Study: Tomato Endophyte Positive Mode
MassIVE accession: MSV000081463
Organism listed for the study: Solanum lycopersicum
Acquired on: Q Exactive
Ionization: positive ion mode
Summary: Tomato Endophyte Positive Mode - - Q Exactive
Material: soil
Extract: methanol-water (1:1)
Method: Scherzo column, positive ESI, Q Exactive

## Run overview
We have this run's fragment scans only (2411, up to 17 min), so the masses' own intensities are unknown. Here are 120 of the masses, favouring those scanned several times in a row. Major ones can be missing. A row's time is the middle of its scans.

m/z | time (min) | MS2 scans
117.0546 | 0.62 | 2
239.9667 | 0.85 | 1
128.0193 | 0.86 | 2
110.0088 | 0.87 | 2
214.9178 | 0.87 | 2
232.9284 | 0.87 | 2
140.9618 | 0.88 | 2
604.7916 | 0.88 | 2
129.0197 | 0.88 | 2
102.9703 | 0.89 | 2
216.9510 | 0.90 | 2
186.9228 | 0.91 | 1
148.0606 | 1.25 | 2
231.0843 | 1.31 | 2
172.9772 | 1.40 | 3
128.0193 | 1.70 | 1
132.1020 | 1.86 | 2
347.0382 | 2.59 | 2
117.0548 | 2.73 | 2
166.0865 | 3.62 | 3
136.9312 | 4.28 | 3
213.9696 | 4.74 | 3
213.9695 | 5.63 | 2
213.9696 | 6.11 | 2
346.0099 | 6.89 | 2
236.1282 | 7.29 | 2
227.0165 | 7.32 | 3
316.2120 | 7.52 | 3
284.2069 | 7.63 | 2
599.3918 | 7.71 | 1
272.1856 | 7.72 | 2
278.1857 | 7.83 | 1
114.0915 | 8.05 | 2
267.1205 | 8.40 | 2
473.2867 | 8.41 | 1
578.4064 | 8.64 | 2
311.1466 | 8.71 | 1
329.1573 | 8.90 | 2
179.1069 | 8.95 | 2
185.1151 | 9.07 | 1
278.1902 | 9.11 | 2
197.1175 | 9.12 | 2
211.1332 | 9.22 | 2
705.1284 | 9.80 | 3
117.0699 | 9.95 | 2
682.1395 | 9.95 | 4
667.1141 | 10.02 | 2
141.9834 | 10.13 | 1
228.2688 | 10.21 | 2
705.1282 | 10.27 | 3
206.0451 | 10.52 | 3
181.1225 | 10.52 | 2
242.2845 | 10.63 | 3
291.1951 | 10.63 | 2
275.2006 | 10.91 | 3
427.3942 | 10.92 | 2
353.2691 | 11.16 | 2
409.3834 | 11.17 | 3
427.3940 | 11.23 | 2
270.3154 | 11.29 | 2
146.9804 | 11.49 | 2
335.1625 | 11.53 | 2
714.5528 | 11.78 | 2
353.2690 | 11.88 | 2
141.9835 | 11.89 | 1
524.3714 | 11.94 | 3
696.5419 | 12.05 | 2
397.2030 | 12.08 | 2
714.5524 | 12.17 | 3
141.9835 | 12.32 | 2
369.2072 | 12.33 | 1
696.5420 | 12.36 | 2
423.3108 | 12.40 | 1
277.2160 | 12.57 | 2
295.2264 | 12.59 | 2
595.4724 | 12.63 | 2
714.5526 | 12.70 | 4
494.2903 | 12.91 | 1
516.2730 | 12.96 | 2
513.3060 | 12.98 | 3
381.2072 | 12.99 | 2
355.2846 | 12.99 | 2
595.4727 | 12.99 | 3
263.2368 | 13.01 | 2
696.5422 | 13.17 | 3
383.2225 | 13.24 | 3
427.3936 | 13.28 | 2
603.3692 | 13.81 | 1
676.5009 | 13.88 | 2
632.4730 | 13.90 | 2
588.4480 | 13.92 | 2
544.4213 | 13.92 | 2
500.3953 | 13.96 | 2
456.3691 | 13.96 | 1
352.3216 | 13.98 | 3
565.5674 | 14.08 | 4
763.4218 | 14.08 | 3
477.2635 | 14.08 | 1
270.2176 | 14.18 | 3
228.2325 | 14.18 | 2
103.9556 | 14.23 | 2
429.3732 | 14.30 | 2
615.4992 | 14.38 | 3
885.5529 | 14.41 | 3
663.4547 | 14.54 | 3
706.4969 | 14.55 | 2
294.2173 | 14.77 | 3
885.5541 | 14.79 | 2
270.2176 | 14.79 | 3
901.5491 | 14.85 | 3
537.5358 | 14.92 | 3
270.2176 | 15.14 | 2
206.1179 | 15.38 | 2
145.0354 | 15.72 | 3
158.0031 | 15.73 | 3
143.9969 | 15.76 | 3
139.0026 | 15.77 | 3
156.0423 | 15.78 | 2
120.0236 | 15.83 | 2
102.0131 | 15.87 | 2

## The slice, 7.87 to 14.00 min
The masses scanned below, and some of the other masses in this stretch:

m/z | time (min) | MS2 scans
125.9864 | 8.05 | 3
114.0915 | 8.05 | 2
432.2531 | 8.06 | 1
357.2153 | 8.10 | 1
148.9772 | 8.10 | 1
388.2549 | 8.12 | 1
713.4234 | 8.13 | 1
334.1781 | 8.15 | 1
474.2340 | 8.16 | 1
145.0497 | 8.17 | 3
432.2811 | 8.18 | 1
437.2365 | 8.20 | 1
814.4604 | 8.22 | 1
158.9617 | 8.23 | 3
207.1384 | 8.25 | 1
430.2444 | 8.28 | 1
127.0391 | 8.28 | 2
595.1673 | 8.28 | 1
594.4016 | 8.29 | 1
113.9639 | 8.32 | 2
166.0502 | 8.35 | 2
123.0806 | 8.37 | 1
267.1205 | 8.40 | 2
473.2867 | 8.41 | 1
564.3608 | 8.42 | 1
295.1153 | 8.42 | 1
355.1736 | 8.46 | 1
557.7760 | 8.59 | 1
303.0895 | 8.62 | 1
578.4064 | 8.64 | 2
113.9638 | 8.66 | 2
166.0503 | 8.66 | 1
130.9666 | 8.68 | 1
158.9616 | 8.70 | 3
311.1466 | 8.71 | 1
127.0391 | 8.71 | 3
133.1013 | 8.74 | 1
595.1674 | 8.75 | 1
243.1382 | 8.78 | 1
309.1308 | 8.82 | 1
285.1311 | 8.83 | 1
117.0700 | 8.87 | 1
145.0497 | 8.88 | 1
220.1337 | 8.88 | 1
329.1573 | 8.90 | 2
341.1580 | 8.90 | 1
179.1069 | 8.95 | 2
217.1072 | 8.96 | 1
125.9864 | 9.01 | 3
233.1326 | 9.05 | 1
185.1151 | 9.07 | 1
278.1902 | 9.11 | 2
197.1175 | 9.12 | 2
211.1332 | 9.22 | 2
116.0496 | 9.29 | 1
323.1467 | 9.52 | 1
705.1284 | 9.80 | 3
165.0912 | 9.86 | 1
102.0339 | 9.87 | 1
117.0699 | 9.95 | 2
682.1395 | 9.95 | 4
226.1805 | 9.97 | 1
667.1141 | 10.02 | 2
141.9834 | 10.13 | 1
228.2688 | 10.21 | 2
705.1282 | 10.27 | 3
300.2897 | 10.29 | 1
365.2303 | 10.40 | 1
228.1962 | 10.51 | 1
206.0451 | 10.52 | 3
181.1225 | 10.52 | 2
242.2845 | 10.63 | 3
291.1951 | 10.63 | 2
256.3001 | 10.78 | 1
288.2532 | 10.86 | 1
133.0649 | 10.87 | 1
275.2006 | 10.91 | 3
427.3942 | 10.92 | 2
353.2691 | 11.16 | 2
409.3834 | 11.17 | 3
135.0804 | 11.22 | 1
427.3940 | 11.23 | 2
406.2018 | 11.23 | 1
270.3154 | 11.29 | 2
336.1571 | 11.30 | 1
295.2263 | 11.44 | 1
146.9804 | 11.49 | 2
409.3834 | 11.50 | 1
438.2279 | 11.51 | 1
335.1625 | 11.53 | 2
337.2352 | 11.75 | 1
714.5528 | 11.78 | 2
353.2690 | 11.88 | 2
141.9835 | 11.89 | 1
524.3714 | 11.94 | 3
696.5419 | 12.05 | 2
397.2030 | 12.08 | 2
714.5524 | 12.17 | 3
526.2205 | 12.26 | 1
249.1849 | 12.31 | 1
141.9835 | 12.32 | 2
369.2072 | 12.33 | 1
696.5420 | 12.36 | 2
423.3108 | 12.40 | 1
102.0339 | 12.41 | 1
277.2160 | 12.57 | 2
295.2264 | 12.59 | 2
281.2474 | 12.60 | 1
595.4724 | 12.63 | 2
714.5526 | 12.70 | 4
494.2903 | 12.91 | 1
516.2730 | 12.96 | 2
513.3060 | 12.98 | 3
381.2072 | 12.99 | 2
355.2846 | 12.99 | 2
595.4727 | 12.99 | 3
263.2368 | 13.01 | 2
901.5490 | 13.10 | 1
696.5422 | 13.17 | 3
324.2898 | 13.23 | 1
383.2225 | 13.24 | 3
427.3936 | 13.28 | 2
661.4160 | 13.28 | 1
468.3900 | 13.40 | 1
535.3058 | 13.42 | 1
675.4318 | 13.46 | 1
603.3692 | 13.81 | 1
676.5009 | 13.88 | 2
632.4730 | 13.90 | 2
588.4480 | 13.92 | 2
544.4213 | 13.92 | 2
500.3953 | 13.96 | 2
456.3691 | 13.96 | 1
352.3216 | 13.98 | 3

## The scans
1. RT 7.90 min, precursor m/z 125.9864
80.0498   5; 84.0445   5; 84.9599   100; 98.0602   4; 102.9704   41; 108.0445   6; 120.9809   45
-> Probably not a sample metabolite as such: calcium adduct ion, CaC3H4NO2+.

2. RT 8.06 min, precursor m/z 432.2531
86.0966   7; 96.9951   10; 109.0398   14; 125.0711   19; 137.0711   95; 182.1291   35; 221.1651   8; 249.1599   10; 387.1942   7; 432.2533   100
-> Low-mass fragments fit 109.0398 C5H5N2O+, 86.0966 C5H12N+. Tentative formulas, best first: C20H38N3O5S+ 0.14.

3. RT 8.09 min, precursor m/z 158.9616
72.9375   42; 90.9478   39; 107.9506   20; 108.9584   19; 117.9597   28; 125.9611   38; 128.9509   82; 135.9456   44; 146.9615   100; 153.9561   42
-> Reads as salt cluster ion.

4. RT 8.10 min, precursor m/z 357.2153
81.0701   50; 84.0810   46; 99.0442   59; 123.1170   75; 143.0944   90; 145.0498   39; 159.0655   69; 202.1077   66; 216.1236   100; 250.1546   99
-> Low-mass fragments fit 123.1170 C9H15+, 84.0810 C5H10N+, 81.0701 C6H9+.

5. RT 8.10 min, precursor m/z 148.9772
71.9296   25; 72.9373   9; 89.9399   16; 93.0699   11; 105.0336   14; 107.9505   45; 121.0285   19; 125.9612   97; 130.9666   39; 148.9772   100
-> Probably not a sample metabolite as such: iron adduct ion, FeC2H7NO3+.

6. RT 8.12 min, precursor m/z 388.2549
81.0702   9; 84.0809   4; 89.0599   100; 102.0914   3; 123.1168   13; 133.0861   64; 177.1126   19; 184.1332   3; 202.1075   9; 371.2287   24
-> [M+NH4]+ of C16H34O9, probably Octaethylene glycol, OCCOCCOCCOCCOCCOCCOCCOCCO. Class: Organooxygen compounds.
Possible structures for C16H34O9 [M+NH4]+ (probability): Octaethylene glycol, OCCOCCOCCOCCOCCOCCOCCOCCO: 0.89; not listed: 0.11
Annotated peaks: 371.2287 C16H35O9+ loss of NH3; 202.1075 C9H16NO4+; 177.1126 C8H17O4+; 133.0861 C6H13O3+; 123.1168 C9H15+; 89.0599 C4H9O2+; 81.0702 C6H9+

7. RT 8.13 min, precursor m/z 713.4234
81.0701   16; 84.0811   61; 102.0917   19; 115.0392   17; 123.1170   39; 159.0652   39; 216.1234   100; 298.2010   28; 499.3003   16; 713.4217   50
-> Best ion formula, uncertain: C36H61N2O12+.
Annotated peaks: 713.4217 C36H61N2O12+ precursor; 499.3003 C25H43N2O8+; 298.2010 C16H28NO4+; 216.1234 C10H18NO4+; 159.0652 C7H11O4+; 123.1170 C9H15+; 115.0392 C5H7O3+; 102.0917 C5H12NO+; 84.0811 C5H10N+; 81.0701 C6H9+

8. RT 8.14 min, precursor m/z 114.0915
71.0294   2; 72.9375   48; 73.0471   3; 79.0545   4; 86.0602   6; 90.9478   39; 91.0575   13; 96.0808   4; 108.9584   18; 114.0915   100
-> Best ion formula, uncertain: C6H12NO+. Much of the strong signal is not assigned to this ion.

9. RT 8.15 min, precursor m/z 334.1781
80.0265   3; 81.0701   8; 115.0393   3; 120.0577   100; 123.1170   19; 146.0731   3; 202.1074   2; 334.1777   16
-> Likely formula C16H28ClNO4 ([M+H]+, ion C16H29ClNO4+).
Possible structures for C16H28ClNO4 [M+H]+ (probability): CC1(C)CC(OC(=O)CCCC(=O)O)CC(C)(C)N1CCCl (in silico): 0.14; not listed: 0.86
Annotated peaks: 334.1777 C16H29ClNO4+ precursor; 123.1170 C9H15+; 120.0577 C5H11ClN+; 81.0701 C6H9+

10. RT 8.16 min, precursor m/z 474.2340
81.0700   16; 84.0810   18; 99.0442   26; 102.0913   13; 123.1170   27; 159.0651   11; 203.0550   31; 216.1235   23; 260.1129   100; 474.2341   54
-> Best ion formula, uncertain: C22H36NO10+.
Annotated peaks: 474.2341 C22H36NO10+ precursor; 260.1129 C11H18NO6+; 216.1235 C10H18NO4+; 203.0550 C8H11O6+; 159.0651 C7H11O4+; 123.1170 C9H15+; 102.0913 C5H12NO+; 99.0442 C5H7O2+; 84.0810 C5H10N+; 81.0700 C6H9+

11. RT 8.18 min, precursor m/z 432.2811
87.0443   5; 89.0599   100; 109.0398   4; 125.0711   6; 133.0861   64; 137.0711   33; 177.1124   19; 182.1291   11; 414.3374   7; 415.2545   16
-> [M+NH4]+ of C18H38O10, probably Nonaethylene glycol, OCCOCCOCCOCCOCCOCCOCCOCCOCCO.
Possible structures for C18H38O10 [M+NH4]+ (probability): Nonaethylene glycol, OCCOCCOCCOCCOCCOCCOCCOCCOCCO: 0.85; not listed: 0.15
Annotated peaks: 415.2545 C18H39O10+ loss of NH3; 177.1124 C8H17O4+; 133.0861 C6H13O3+; 89.0599 C4H9O2+; 87.0443 C4H7O2+

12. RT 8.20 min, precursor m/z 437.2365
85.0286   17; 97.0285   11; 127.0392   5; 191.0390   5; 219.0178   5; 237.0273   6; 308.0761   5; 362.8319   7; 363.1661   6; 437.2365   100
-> Elutes with scan 11, and the two masses fit one molecule, C18H38O10, as [M+NH4]+ there and [M+Na]+ here. From this scan alone: Low-mass fragments fit 85.0286 C4H5O2+.

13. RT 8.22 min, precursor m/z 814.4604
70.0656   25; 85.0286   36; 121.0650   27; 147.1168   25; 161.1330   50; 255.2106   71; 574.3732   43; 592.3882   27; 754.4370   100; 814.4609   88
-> Likely formula C41H67NO15 ([M+H]+, ion C41H68NO15+). Class: Steroids and steroid derivatives.
Annotated peaks: 814.4609 C41H68NO15+ precursor; 754.4370 C39H64NO13+ loss of C2H4O2; 592.3882 C33H54NO8+; 574.3732 C33H52NO7+; 255.2106 C19H27+; 161.1330 C12H17+; 147.1168 C11H15+; 121.0650 C8H9O+; 85.0286 C4H5O2+; 70.0656 C4H8N+

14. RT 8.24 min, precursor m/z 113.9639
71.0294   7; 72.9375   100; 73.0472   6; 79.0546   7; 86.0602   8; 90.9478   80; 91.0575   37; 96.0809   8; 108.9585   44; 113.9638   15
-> Probably not a sample metabolite as such: iron adduct ion, FeC2H4NO+.

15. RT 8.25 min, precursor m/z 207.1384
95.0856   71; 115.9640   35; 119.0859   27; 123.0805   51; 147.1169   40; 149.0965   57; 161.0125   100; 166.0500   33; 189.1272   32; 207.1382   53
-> The ion is C13H19O2+.
Annotated peaks: 207.1382 C13H19O2+ precursor; 189.1272 C13H17O+ loss of H2O; 149.0965 C10H13O+ loss of C3H6O; 147.1169 C11H15+ loss of C2H4O2; 123.0805 C8H11O+ loss of C5H8O; 119.0859 C9H11+ loss of C4H8O2; 95.0856 C7H11+ loss of C6H8O2

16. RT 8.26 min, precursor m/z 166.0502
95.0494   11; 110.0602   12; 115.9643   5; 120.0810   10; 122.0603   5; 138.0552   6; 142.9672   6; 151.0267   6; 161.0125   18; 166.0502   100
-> The ion is C8H8NO3+.

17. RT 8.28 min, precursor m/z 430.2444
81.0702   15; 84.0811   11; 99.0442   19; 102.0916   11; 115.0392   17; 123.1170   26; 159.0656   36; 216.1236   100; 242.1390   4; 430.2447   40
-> [M+H]+ of C21H35NO8, probably COC(=O)CCC(=O)OCCN1C(C)(C)CC(OC(=O)CCC(=O)OC)CC1(C)C.
Possible structures for C21H35NO8 [M+H]+ (probability): COC(=O)CCC(=O)OCCN1C(C)(C)CC(OC(=O)CCC(=O)OC)CC1(C)C: 0.78; not listed: 0.22
Annotated peaks: 430.2447 C21H36NO8+ precursor; 242.1390 C12H20NO4+ loss of C9H16O4; 216.1236 C10H18NO4+; 159.0656 C7H11O4+; 123.1170 C9H15+; 115.0392 C5H7O3+; 102.0916 C5H12NO+; 99.0442 C5H7O2+; 84.0811 C5H10N+ tetrahydropyridinium (piperidine type); 81.0702 C6H9+

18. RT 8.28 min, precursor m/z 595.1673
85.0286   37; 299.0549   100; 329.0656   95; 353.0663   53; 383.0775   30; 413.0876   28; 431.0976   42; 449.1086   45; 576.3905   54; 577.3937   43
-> Neutral losses: C6H10O4 to 449.1086. Low-mass fragments fit 85.0286 C4H5O2+.

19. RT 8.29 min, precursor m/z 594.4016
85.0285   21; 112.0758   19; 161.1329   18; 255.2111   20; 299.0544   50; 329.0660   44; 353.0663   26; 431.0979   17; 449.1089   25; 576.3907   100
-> Likely formula C33H55NO8 ([M+H]+, ion C33H56NO8+).

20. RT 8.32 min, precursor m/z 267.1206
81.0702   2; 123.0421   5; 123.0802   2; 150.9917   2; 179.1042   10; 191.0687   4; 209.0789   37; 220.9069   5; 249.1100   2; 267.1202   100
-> Likely formula C12H20O5 ([M+Na]+, ion C12H20NaO5+).
Annotated peaks: 267.1202 C12H20NaO5+ precursor; 249.1100 C12H18NaO4+ loss of H2O; 209.0789 C9H14NaO4+ loss of C3H6O; 191.0687 C9H12NaO3+ loss of C3H8O2; 179.1042 C9H16NaO2+ loss of C3H4O3; 123.0802 C8H11O+ loss of C4H9NaO4; 123.0421 C5H8NaO2+ loss of C7H12O3; 81.0702 C6H9+ loss of C6H11NaO5

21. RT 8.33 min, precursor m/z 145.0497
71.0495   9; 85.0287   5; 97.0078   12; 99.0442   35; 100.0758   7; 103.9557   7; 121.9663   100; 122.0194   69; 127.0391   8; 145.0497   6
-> The ion is C6H9O4+. Much of the strong signal is not assigned to this ion.

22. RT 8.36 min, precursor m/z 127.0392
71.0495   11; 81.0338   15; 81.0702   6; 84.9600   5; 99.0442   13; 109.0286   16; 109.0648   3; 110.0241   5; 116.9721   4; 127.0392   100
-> The ion is C6H7O3+. This scan alone may not settle the call.
Annotated peaks: 127.0392 C6H7O3+ precursor; 109.0286 C6H5O2+ loss of H2O; 99.0442 C5H7O2+ loss of CO; 81.0338 C5H5O+ loss of CH2O2; 71.0495 C4H7O+ loss of C2O2

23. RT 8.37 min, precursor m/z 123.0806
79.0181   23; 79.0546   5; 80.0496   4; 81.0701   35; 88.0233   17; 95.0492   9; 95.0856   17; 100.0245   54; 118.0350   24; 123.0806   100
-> Likely formula C8H10O ([M+H]+, ion C8H11O+).

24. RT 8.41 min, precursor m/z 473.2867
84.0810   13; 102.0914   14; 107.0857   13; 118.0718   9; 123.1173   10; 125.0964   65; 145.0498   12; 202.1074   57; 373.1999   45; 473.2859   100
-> Best ion formula, uncertain: C23H41N2O8+. Another ion of the same compound would help confirm this.
Annotated peaks: 473.2859 C23H41N2O8+ precursor; 373.1999 C22H29O5+; 202.1074 C9H16NO4+; 145.0498 C6H9O4+; 125.0964 C8H13O+; 123.1173 C9H15+; 107.0857 C8H11+; 102.0914 C5H12NO+; 84.0810 C5H10N+

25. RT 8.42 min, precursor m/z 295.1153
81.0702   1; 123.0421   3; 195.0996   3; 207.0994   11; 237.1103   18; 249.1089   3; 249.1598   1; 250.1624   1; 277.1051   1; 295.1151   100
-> Likely formula C13H20O6 ([M+Na]+, ion C13H20NaO6+).
Annotated peaks: 295.1151 C13H20NaO6+ precursor; 277.1051 C13H18NaO5+ loss of H2O; 249.1089 C12H18NaO4+ loss of CH2O2; 237.1103 C11H18NaO4+ loss of C2H2O2; 207.0994 C10H16NaO3+ loss of C3H4O3; 195.0996 C9H16NaO3+ loss of C4H4O3; 123.0421 C5H8NaO2+ loss of C8H12O4; 81.0702 C6H9+

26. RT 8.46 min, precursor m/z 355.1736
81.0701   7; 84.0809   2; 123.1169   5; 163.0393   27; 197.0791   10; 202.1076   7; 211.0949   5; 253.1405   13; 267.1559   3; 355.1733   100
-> Likely formula C16H28O7 ([M+Na]+, ion C16H28NaO7+). This scan alone may not settle the call.
Annotated peaks: 355.1733 C16H28NaO7+ precursor; 267.1559 C13H24NaO4+ loss of C3H4O3; 253.1405 C12H22NaO4+ loss of C4H6O3; 211.0949 C9H16NaO4+ loss of C7H12O3; 197.0791 C8H14NaO4+ loss of C8H14O3; 163.0393 C9H7O3+; 123.1169 C9H15+; 81.0701 C6H9+

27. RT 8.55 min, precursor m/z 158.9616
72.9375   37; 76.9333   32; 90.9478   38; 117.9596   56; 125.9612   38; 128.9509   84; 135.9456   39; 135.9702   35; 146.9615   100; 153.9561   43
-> Reads as salt cluster ion.

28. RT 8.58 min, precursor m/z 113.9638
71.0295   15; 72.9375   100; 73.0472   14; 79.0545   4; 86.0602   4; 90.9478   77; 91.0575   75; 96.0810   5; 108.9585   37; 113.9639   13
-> Probably not a sample metabolite as such: iron adduct ion, FeC2H4NO+.

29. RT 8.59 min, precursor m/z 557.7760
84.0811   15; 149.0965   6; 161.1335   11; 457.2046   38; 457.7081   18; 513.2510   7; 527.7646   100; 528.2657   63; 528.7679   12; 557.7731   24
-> Neutral losses: CH2O to 527.7646. Low-mass fragments fit 161.1335 C12H17+, 149.0965 C10H13O+, 84.0811 C5H10N+.

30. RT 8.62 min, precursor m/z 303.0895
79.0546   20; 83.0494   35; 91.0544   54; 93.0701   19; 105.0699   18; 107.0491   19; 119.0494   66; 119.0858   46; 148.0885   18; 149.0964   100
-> Tentative formulas, best first: C13H19O6S+ 0.79; C16H16ClN2O2+ 0.18. If right, neutral C13H18O6S, [M+H]+. If C13H19O6S+: fragment formulas: 149.0964 C10H13O+, 119.0858 C9H11+, 119.0494 C8H7O+, 107.0491 C7H7O+, 105.0699 C8H9+, 93.0701 C7H9+, 91.0544 C7H7+, 83.0494 C5H7O+, 79.0546 C6H7+.

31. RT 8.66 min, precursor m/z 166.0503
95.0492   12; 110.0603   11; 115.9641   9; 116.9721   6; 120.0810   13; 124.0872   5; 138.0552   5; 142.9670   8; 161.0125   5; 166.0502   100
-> The ion is C8H8NO3+.

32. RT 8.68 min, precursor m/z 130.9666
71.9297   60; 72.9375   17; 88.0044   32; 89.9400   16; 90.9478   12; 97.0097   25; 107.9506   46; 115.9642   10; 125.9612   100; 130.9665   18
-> Reads as inorganic or metal-containing ion.

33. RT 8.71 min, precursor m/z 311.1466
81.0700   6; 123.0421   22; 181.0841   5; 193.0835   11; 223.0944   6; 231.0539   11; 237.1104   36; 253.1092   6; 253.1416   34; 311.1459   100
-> Likely formula C14H24O6 ([M+Na]+, ion C14H24NaO6+).
Annotated peaks: 311.1459 C14H24NaO6+ precursor; 253.1416 C12H22NaO4+ loss of C2H2O2; 237.1104 C11H18NaO4+ loss of C3H6O2; 223.0944 C10H16NaO4+ loss of C4H8O2; 193.0835 C9H14NaO3+ loss of C5H10O3; 181.0841 C8H14NaO3+ loss of C6H10O3; 123.0421 C5H8NaO2+ loss of C9H16O4; 81.0700 C6H9+

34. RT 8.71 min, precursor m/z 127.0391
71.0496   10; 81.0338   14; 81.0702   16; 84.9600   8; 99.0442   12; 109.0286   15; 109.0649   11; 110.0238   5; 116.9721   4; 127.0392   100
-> The ion is C6H7O3+. This scan alone may not settle the call.

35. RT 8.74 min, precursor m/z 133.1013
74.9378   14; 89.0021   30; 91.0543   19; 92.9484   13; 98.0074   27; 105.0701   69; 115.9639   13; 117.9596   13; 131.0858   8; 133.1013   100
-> The ion is C10H13+. May be an in-source fragment.

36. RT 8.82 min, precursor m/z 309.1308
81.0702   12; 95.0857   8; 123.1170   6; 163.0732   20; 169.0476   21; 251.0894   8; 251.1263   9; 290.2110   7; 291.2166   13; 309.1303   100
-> Neutral losses: C6H10O4 to 163.0732. Low-mass fragments fit 123.1170 C9H15+, 95.0857 C7H11+, 81.0702 C6H9+.

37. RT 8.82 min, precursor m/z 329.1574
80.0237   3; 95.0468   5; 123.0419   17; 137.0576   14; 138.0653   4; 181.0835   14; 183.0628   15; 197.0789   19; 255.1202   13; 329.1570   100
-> Likely formula C14H26O7 ([M+Na]+, ion C14H26NaO7+).
Annotated peaks: 329.1570 C14H26NaO7+ precursor; 255.1202 C11H20NaO5+ loss of C3H6O2; 197.0789 C8H14NaO4+ loss of C6H12O3; 183.0628 C7H12NaO4+ loss of C7H14O3; 181.0835 C8H14NaO3+ loss of C6H12O4; 137.0576 C6H10NaO2+ loss of C8H16O5; 123.0419 C5H8NaO2+; 95.0468 C4H8NaO+

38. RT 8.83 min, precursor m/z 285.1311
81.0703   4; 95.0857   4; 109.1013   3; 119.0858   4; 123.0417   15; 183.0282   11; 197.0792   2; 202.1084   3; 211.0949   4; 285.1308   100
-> Best ion formula, uncertain: C12H22NaO6+.
Annotated peaks: 285.1308 C12H22NaO6+ precursor; 211.0949 C9H16NaO4+ loss of C3H6O2; 197.0792 C8H14NaO4+ loss of C4H8O2; 123.0417 C5H8NaO2+ loss of C7H14O4; 119.0858 C9H11+; 109.1013 C8H13+ loss of C4H9NaO6; 95.0857 C7H11+ loss of C5H11NaO6; 81.0703 C6H9+

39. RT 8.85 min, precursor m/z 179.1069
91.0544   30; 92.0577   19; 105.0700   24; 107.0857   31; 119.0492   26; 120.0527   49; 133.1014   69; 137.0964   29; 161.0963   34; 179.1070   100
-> Likely formula C11H14O2 ([M+H]+, ion C11H15O2+).
Possible structures (probability): Loliolide, CC1(C)CC(O)CC2(C)OC(=O)C=C12 as [M+H-H2O]+: 0.19; 4a,7-dimethyl-6,8a-dihydro-5H-chromen-2-one, CC1=CC2OC(=O)C=CC2(C)CC1 as [M+H]+: 0.04; not listed: 0.77
Annotated peaks: 179.1070 C11H15O2+ precursor; 161.0963 C11H13O+ loss of H2O; 137.0964 C9H13O+ loss of C2H2O; 133.1014 C10H13+ loss of CH2O2; 119.0492 C8H7O+ loss of C3H8O; 107.0857 C8H11+ loss of C3H4O2; 105.0700 C8H9+ loss of C3H6O2; 91.0544 C7H7+ loss of C4H8O2

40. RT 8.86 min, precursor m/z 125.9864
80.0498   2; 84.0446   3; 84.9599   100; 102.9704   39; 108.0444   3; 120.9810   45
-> Probably not a sample metabolite as such: calcium adduct ion, CaC3H4NO2+.

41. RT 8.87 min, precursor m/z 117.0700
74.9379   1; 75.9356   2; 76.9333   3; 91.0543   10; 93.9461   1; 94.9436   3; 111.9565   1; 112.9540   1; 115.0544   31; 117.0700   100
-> The ion is C9H9+.

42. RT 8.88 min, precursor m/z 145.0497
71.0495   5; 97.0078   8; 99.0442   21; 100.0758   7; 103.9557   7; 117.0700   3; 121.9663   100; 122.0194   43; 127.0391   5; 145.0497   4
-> The ion is C6H9O4+. Much of the strong signal is not assigned to this ion.

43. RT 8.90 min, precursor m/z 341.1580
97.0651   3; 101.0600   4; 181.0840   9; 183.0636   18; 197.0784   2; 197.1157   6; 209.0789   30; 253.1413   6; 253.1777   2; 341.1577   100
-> Best ion formula, uncertain: C15H26NaO7+.
Annotated peaks: 341.1577 C15H26NaO7+ precursor; 253.1777 C13H26NaO3+ loss of C2O4; 253.1413 C12H22NaO4+ loss of C3H4O3; 209.0789 C9H14NaO4+ loss of C6H12O3; 197.1157 C9H18NaO3+ loss of C6H8O4; 197.0784 C8H14NaO4+ loss of C7H12O3; 183.0636 C7H12NaO4+ loss of C8H14O3; 181.0840 C8H14NaO3+ loss of C7H12O4; 101.0600 C5H9O2+; 97.0651 C6H9O+

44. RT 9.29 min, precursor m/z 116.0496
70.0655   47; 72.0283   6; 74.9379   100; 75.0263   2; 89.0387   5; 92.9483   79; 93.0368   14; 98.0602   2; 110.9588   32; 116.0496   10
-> Best ion formula, uncertain: C8H6N+. The call may need more than this one scan. Much of the strong signal is not assigned to this ion.

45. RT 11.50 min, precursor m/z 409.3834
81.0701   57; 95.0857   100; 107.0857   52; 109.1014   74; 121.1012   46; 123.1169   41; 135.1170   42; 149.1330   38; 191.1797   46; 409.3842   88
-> The ion is C30H49+. This scan alone may not settle the call.
Annotated peaks: 409.3842 C30H49+ precursor; 191.1797 C14H23+; 149.1330 C11H17+; 135.1170 C10H15+; 123.1169 C9H15+; 121.1012 C9H13+; 109.1014 C8H13+; 107.0857 C8H11+; 95.0857 C7H11+; 81.0701 C6H9+

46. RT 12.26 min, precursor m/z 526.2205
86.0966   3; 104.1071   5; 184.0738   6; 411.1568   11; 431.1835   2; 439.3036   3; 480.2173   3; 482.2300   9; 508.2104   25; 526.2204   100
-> Neutral losses: H2O to 508.2104, CO2 to 482.2300, CH2O2 to 480.2173. Low-mass fragments fit 104.1071 C5H14NO+, 86.0966 C5H12N+. Tentative formulas, best first: C30H33NNaO6+ 0.47; C27H37KNO7+ 0.39.

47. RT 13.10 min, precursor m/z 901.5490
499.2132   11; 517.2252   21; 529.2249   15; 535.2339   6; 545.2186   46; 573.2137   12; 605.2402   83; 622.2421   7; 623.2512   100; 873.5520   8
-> Best ion formula, uncertain: C55H73N4O7+.
Possible structures for C55H72N4O7 [M+H]+ (probability): C=Cc1c(C)c2cc3nc(c4c5[nH]c(cc6nc(cc1[nH]2)C(C=O)=C6CC)c(C)c5C(=O)C4(O)C(=O)OC)C(CCC(=O)OCC=C(C)CCCC(C)CCCC(C)CCCC(C)C)C3C: 0.43; not listed: 0.57
Annotated peaks: 873.5520 C54H73N4O6+ loss of CO; 623.2512 C35H35N4O7+; 605.2402 C35H33N4O6+; 573.2137 C34H29N4O5+; 545.2186 C33H29N4O4+; 535.2339 C32H31N4O4+

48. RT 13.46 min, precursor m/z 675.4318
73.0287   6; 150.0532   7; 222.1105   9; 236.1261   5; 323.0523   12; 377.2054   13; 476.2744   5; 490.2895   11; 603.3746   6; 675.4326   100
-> Low-mass fragments fit 73.0287 C3H5O2+.

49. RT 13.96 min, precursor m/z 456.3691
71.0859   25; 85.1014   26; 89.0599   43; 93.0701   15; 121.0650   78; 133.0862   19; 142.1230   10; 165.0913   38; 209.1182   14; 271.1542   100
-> Likely formula C26H46O5 ([M+NH4]+, ion C26H50NO5+). This scan alone may not settle the call.
Annotated peaks: 271.1542 C14H23O5+ loss of C12H27N; 209.1182 C12H17O3+; 165.0913 C10H13O2+; 121.0650 C8H9O+; 93.0701 C7H9+; 85.1014 C6H13+; 71.0859 C5H11+

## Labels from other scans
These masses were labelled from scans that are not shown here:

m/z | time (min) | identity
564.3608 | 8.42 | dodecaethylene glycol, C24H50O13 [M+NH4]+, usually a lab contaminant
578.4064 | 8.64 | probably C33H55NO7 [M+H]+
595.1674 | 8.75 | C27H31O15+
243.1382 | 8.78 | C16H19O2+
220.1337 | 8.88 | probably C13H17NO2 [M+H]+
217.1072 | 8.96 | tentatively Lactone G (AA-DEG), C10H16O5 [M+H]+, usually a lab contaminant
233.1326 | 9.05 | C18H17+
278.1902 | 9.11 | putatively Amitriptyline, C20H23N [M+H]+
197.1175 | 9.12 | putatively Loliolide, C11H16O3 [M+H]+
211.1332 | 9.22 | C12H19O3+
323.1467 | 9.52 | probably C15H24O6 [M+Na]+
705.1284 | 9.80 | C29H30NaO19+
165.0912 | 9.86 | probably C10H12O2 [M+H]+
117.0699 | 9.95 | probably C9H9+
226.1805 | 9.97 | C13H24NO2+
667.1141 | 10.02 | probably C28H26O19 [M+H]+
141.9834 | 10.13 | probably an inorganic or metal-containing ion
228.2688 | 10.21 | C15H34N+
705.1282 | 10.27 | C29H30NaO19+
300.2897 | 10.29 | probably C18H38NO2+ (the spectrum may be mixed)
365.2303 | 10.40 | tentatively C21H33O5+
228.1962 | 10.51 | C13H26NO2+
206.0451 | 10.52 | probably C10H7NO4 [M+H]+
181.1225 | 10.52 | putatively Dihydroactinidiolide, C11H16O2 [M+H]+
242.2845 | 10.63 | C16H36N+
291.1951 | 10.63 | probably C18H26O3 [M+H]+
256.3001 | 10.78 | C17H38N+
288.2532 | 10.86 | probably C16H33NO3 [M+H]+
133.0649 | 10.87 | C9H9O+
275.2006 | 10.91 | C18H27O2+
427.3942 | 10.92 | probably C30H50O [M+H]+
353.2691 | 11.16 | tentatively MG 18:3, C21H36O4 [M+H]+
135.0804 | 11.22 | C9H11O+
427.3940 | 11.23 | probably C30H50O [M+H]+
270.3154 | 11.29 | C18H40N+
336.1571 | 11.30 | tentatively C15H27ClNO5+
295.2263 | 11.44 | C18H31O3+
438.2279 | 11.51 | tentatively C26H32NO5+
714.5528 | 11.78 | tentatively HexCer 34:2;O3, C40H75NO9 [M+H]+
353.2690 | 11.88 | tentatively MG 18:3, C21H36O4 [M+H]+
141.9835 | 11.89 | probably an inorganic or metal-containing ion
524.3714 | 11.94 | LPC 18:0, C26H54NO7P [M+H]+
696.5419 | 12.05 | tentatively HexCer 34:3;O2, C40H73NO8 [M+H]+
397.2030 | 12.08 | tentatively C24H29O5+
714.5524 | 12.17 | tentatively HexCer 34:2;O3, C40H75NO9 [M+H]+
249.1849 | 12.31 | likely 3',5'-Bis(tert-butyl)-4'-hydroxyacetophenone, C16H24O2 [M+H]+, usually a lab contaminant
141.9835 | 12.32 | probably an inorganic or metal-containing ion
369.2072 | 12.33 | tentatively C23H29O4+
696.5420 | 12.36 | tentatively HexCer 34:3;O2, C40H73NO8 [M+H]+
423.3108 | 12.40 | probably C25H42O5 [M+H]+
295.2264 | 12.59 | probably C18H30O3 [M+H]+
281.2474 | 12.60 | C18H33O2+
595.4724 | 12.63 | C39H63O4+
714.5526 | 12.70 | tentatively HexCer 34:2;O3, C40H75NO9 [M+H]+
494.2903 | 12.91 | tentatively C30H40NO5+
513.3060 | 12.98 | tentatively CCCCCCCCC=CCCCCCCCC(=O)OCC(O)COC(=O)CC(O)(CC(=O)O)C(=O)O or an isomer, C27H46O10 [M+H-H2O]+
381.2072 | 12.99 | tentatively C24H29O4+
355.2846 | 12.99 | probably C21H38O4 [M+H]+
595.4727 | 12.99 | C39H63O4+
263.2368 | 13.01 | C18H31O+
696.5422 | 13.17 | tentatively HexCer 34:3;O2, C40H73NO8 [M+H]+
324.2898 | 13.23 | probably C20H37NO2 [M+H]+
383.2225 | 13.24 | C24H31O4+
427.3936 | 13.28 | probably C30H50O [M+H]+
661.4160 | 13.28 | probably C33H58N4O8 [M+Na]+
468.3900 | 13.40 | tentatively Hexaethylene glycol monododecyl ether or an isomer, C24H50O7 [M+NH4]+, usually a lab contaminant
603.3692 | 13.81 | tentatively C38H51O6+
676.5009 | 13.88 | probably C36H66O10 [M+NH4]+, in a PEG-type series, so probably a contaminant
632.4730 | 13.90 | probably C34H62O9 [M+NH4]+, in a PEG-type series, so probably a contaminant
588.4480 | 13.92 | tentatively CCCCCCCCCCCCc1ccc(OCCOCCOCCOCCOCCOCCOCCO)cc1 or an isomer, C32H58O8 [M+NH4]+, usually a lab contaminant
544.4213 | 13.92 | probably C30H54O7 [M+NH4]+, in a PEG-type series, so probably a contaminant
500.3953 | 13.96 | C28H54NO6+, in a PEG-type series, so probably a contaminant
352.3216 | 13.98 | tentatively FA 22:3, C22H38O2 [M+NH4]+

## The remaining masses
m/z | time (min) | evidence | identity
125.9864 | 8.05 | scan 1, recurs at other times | probably a calcium adduct ion (perhaps background, or a peak's tail)
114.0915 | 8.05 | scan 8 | tentatively C6H12NO+ (the spectrum may be mixed)
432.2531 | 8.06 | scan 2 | not assigned
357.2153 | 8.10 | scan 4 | not assigned
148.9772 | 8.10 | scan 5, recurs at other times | probably an iron adduct ion (perhaps background, or a peak's tail)
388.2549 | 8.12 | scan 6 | likely Octaethylene glycol, C16H34O9 [M+NH4]+, usually a lab contaminant
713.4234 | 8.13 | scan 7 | tentatively C36H61N2O12+
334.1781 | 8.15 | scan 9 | probably C16H28ClNO4 [M+H]+
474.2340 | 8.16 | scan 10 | tentatively C22H36NO10+
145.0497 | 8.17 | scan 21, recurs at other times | probably C6H9O4+ (the spectrum may be mixed) (perhaps background, or a peak's tail)
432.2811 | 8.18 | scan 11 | likely Nonaethylene glycol, C18H38O10 [M+NH4]+, usually a lab contaminant
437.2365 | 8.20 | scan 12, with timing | probably [M+Na]+ of the molecule that gives 432.2811 (likely Nonaethylene glycol), usually a lab contaminant
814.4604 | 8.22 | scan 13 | probably C41H67NO15 [M+H]+
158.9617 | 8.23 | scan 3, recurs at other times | probably a salt cluster ion (perhaps background, or a peak's tail)
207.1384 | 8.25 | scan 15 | C13H19O2+
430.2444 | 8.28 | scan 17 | likely COC(=O)CCC(=O)OCCN1C(C)(C)CC(OC(=O)CCC(=O)OC)CC1(C)C, C21H35NO8 [M+H]+, usually a lab contaminant
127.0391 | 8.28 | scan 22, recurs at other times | probably C6H7O3+ (perhaps background, or a peak's tail)
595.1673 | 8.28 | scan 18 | not assigned
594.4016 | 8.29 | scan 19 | probably C33H55NO8 [M+H]+
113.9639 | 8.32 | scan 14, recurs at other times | probably an iron adduct ion (perhaps background, or a peak's tail)
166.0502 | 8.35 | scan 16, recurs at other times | probably C8H8NO3+ (perhaps background, or a peak's tail)
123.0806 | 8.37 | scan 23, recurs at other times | probably C8H10O [M+H]+ (perhaps background, or a peak's tail)
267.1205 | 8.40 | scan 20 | probably C12H20O5 [M+Na]+
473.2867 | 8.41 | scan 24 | tentatively C23H41N2O8+
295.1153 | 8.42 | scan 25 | probably C13H20O6 [M+Na]+
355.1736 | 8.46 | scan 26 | probably C16H28O7 [M+Na]+
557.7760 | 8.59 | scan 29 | not assigned
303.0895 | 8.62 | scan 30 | not assigned
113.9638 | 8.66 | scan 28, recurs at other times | probably an iron adduct ion (perhaps background, or a peak's tail)
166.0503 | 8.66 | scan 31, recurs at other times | probably C8H8NO3+ (perhaps background, or a peak's tail)
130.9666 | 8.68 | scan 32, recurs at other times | probably an inorganic or metal-containing ion (perhaps background, or a peak's tail)
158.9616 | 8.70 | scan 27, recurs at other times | probably a salt cluster ion (perhaps background, or a peak's tail)
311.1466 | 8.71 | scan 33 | probably C14H24O6 [M+Na]+
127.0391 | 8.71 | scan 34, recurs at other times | probably C6H7O3+ (perhaps background, or a peak's tail)
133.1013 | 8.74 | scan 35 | probably C10H13+
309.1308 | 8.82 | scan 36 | not assigned
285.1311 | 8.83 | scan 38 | tentatively C12H22NaO6+
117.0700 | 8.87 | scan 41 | probably C9H9+
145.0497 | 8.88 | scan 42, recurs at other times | probably C6H9O4+ (the spectrum may be mixed) (perhaps background, or a peak's tail)
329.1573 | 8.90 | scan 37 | probably C14H26O7 [M+Na]+
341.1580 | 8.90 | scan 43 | tentatively C15H26NaO7+
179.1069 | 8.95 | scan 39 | probably C11H14O2 [M+H]+
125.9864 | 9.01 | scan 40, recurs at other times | probably a calcium adduct ion (perhaps background, or a peak's tail)
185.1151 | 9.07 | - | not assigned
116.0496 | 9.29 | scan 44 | tentatively C8H6N+ (the spectrum may be mixed)
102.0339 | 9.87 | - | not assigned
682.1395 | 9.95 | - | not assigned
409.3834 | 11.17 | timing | probably [M+H-H2O]+ of the molecule that gives 427.3940 (C30H50O)
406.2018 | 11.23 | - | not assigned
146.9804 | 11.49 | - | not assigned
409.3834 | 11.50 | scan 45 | probably C30H49+
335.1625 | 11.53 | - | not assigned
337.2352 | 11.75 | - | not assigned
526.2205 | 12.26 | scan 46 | not assigned
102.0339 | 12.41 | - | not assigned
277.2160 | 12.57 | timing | probably [M+H-H2O]+ of the molecule that gives 295.2264 (C18H30O3)
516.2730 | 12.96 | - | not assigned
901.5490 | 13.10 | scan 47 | tentatively C55H73N4O7+
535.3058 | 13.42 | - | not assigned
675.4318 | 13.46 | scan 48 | not assigned
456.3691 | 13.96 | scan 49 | probably C26H46O5 [M+NH4]+, in a PEG-type series, so probably a contaminant

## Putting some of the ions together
- At 8.18 min, 2 masses probably come from one molecule, likely Nonaethylene glycol (C18H38O10), usually a lab contaminant: 432.2811 [M+NH4]+ and 437.2365 [M+Na]+.
- At 11.23 min, 2 masses probably come from one molecule, C30H50O: 427.3940 [M+H]+ and 409.3834 [M+H-H2O]+.
- At 12.59 min, 2 masses probably come from one molecule, C18H30O3: 295.2264 [M+H]+ and 277.2160 [M+H-H2O]+.